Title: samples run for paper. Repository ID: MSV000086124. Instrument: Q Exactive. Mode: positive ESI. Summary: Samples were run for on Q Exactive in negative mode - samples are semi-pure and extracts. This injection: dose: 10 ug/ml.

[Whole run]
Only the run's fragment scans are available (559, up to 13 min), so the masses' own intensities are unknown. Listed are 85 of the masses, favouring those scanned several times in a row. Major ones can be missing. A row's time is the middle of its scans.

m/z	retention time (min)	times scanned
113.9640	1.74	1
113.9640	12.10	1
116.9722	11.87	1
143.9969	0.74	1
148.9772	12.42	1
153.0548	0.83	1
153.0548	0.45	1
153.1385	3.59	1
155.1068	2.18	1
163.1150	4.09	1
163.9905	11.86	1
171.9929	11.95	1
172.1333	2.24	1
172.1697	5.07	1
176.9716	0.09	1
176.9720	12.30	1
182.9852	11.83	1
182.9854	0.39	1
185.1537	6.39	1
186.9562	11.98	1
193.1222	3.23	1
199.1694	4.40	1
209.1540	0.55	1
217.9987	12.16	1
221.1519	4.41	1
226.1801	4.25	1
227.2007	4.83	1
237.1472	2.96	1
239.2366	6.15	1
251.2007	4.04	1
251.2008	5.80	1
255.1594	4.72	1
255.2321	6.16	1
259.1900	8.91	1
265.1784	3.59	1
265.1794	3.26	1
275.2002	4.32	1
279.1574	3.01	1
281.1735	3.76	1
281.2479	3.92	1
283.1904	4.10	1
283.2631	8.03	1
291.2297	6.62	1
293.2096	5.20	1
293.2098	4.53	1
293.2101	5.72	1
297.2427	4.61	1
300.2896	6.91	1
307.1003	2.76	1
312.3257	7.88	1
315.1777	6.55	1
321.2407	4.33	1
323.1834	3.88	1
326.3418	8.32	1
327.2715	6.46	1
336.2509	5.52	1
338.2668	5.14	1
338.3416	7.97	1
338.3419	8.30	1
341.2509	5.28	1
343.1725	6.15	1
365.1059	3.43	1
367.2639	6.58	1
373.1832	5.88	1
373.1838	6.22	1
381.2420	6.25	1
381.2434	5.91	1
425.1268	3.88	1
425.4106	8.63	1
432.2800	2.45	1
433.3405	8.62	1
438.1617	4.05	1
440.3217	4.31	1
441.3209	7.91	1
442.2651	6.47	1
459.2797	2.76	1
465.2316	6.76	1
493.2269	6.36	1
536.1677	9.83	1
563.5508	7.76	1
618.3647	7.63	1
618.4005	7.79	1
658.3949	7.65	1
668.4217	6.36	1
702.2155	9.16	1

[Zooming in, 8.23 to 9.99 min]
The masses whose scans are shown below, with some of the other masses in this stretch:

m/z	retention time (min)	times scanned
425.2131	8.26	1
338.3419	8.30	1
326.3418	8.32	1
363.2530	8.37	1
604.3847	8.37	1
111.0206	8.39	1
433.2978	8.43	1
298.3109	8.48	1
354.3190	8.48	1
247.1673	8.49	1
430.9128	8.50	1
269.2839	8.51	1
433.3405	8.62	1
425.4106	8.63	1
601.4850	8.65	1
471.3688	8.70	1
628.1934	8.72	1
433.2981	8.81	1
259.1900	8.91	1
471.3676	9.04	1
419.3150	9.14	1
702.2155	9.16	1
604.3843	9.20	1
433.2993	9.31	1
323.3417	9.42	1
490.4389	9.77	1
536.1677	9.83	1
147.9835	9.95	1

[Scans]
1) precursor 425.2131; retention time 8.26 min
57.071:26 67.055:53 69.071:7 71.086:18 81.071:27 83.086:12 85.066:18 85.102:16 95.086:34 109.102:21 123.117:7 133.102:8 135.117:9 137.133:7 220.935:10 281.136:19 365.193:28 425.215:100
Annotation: Ion C20H34NaO8+, likely [M+Na]+ of C20H34O8; structure open.
Peak formulas, by exact mass:
- 57.071: C4H9+
- 67.055: C5H7+
- 69.071: C5H9+
- 71.086: C5H11+
- 81.071: C6H9+
- 83.086: C6H11+
- 85.066: C5H9O+
- 85.102: C6H13+
- 95.086: C7H11+
- 109.102: C8H13+
- 123.117: C9H15+
- 133.102: C10H13+
- 135.117: C10H15+
- 137.133: C10H17+
- 425.215: C20H34NaO8+ (precursor)

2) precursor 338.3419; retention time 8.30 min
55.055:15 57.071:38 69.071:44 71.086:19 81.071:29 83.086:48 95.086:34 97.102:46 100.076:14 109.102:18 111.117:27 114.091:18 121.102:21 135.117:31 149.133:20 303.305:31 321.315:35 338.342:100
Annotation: Ion C22H44NO+, likely [M+H]+ of C22H43NO; structure open. Likely class: Fatty Acyls.
Peak formulas, by exact mass:
- 55.055: C4H7+
- 57.071: C4H9+
- 69.071: C5H9+
- 71.086: C5H11+
- 81.071: C6H9+
- 83.086: C6H11+
- 95.086: C7H11+
- 97.102: C7H13+
- 100.076: C5H10NO+
- 109.102: C8H13+
- 111.117: C8H15+
- 114.091: C6H12NO+
- 121.102: C9H13+
- 135.117: C10H15+
- 149.133: C11H17+
- 303.305: C22H39+ (H2O + NH3 lost)
- 338.342: C22H44NO+ (precursor)

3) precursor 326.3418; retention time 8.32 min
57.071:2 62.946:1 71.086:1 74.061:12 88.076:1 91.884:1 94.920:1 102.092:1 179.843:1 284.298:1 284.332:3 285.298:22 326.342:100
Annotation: Tentative composition C21H44NO+. The call may need more than this one scan.

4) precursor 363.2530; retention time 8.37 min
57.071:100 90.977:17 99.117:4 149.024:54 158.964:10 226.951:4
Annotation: Tentatively Diheptyl phthalate, CCCCCCCOC(=O)c1ccccc1C(=O)OCCCCCCC or a related isomer (C22H34O4, [M+H]+). Likely class: Benzene and substituted derivatives.
Peak formulas, by exact mass:
- 57.071: C4H9+
- 149.024: C8H5O3+

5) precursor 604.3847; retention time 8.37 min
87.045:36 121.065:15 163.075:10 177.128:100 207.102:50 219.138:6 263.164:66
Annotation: [M+NH4]+ of C34H50O8, probably Cc1cc(CCC(=O)OCCOCCOCCOC(=O)CCc2cc(C)c(O)c(C(C)(C)C)c2)cc(C(C)(C)C)c1O. Likely class: Benzene and substituted derivatives.
Peak formulas, by exact mass:
- 87.045: C4H7O2+
- 121.065: C8H9O+
- 163.075: C10H11O2+
- 177.128: C12H17O+
- 207.102: C12H15O3+
- 219.138: C14H19O2+
- 263.164: C16H23O3+
Chance of each structure for C34H50O8 [M+NH4]+:
- Cc1cc(CCC(=O)OCCOCCOCCOC(=O)CCc2cc(C)c(O)c(C(C)(C)C)c2)cc(C(C)(C)C)c1O (0.85)
- none of these (0.15)

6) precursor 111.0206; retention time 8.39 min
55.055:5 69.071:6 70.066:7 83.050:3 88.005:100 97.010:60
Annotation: Unassigned.

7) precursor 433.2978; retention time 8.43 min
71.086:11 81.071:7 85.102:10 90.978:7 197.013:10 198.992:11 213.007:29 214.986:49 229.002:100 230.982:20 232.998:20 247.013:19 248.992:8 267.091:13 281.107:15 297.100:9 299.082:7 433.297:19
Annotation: Low-mass fragments fit 85.102 C6H13+, 71.086 C5H11+.

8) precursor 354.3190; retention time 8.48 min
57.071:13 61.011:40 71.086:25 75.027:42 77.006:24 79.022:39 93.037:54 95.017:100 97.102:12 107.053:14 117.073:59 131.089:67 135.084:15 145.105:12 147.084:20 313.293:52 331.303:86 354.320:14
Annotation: Low-mass fragments fit 97.102 C7H13+, 71.086 C5H11+.

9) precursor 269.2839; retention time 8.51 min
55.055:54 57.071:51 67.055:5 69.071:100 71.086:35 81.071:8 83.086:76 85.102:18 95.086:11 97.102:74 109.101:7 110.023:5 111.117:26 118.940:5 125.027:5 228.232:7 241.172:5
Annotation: Tentatively the lipid FOH 18:1 (C18H36O, [M+H]+).
Peak formulas, by exact mass:
- 55.055: C4H7+
- 57.071: C4H9+
- 67.055: C5H7+
- 69.071: C5H9+
- 71.086: C5H11+
- 81.071: C6H9+
- 83.086: C6H11+
- 85.102: C6H13+
- 95.086: C7H11+
- 97.102: C7H13+
- 109.101: C8H13+
- 111.117: C8H15+

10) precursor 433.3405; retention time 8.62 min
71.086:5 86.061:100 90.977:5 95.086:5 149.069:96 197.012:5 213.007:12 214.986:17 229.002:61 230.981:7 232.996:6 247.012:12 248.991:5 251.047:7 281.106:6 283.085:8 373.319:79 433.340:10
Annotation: Low-mass fragments fit 95.086 C7H11+, 86.061 C4H8NO+, 71.086 C5H11+.

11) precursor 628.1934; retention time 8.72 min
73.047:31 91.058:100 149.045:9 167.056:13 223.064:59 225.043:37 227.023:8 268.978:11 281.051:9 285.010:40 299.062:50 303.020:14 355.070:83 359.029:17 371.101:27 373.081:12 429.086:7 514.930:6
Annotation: Reads as siloxane background ion.

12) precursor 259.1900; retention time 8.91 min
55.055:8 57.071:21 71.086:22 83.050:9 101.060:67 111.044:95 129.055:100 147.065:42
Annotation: [M+H]+ of C14H26O4; probably Mono(2-ethylhexyl) adipate, CCCCC(CC)COC(=O)CCCCC(=O)O or a near isomer. Likely class: Fatty Acyls.
Peak formulas, by exact mass:
- 55.055: C4H7+
- 57.071: C4H9+
- 71.086: C5H11+
- 83.050: C5H7O+
- 101.060: C5H9O2+
- 111.044: C6H7O2+
- 129.055: C6H9O3+
- 147.065: C6H11O4+
Chance of each structure for C14H26O4 [M+H]+:
- Mono(2-ethylhexyl) adipate, CCCCC(CC)COC(=O)CCCCC(=O)O (0.40)
- Diisobutyl adipate, CC(C)COC(=O)CCCCC(=O)OCC(C)C (0.04)
- none of these (0.56)

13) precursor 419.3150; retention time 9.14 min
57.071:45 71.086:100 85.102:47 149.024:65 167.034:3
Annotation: Ranked ion formulas (unconfirmed): C26H43O4+ 0.57. The first would be C26H42O4 as [M+H]+. Under C26H43O4+: assigned ions: 149.024 C8H5O3+, 85.102 C6H13+, 71.086 C5H11+, 57.071 C4H9+. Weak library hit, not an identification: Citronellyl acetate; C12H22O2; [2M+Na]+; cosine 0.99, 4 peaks.

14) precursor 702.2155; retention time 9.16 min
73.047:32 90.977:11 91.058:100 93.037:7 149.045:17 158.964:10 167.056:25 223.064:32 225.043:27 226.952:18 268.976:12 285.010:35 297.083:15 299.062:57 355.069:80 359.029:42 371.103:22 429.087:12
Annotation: Reads as siloxane background ion.

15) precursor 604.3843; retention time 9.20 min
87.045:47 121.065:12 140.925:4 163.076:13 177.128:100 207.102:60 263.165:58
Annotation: [M+NH4]+ of C34H50O8, probably Cc1cc(CCC(=O)OCCOCCOCCOC(=O)CCc2cc(C)c(O)c(C(C)(C)C)c2)cc(C(C)(C)C)c1O. Likely class: Benzene and substituted derivatives.
Peak formulas, by exact mass:
- 87.045: C4H7O2+
- 121.065: C8H9O+
- 163.076: C10H11O2+
- 177.128: C12H17O+
- 207.102: C12H15O3+
- 263.165: C16H23O3+
Chance of each structure for C34H50O8 [M+NH4]+:
- Cc1cc(CCC(=O)OCCOCCOCCOC(=O)CCc2cc(C)c(O)c(C(C)(C)C)c2)cc(C(C)(C)C)c1O (0.85)
- none of these (0.15)

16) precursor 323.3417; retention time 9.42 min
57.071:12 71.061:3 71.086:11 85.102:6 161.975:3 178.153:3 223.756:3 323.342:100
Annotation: Ion C21H43N2+, likely [M+H]+ of C21H42N2; structure open.
Peak formulas, by exact mass:
- 57.071: C4H9+
- 71.061: C3H7N2+
- 71.086: C5H11+
- 85.102: C6H13+
- 323.342: C21H43N2+ (precursor)
Chance of each structure for C21H42N2 [M+H]+:
- 3-(octadecylamino)propanenitrile, CCCCCCCCCCCCCCCCCCNCCC#N (0.25)
- none of these (0.75)

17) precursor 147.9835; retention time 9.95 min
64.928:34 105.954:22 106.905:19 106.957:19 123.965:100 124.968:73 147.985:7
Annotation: Reads as inorganic or metal-containing ion.

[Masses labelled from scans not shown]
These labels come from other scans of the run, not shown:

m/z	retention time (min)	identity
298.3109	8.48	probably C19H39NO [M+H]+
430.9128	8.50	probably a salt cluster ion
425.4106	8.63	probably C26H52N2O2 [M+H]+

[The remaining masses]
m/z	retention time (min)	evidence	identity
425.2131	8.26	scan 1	probably C20H34O8 [M+Na]+
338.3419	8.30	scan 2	probably C22H43NO [M+H]+
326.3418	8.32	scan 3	tentatively C21H44NO+
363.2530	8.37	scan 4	tentatively Diheptyl phthalate or an isomer, C22H34O4 [M+H]+, usually a lab contaminant
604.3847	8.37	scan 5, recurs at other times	likely Cc1cc(CCC(=O)OCCOCCOCCOC(=O)CCc2cc(C)c(O)c(C(C)(C)C)c2)cc(C(C)(C)C)c1O, C34H50O8 [M+NH4]+, usually a lab contaminant (perhaps background, or a peak's tail)
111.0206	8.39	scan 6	unknown
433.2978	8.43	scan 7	unknown
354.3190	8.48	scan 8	unknown
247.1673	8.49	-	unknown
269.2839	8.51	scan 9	tentatively FOH 18:1, C18H36O [M+H]+
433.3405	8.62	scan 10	unknown
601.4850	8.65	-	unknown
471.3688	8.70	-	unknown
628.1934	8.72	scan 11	probably a siloxane background ion
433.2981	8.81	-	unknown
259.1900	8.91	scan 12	likely Mono(2-ethylhexyl) adipate or an isomer, C14H26O4 [M+H]+, usually a lab contaminant
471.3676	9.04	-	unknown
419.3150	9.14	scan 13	unknown
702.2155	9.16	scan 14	probably a siloxane background ion
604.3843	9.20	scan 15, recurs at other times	likely Cc1cc(CCC(=O)OCCOCCOCCOC(=O)CCc2cc(C)c(O)c(C(C)(C)C)c2)cc(C(C)(C)C)c1O, C34H50O8 [M+NH4]+, usually a lab contaminant (perhaps background, or a peak's tail)
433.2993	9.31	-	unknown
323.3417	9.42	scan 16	probably C21H42N2 [M+H]+
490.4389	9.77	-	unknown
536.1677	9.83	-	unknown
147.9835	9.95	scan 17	probably an inorganic or metal-containing ion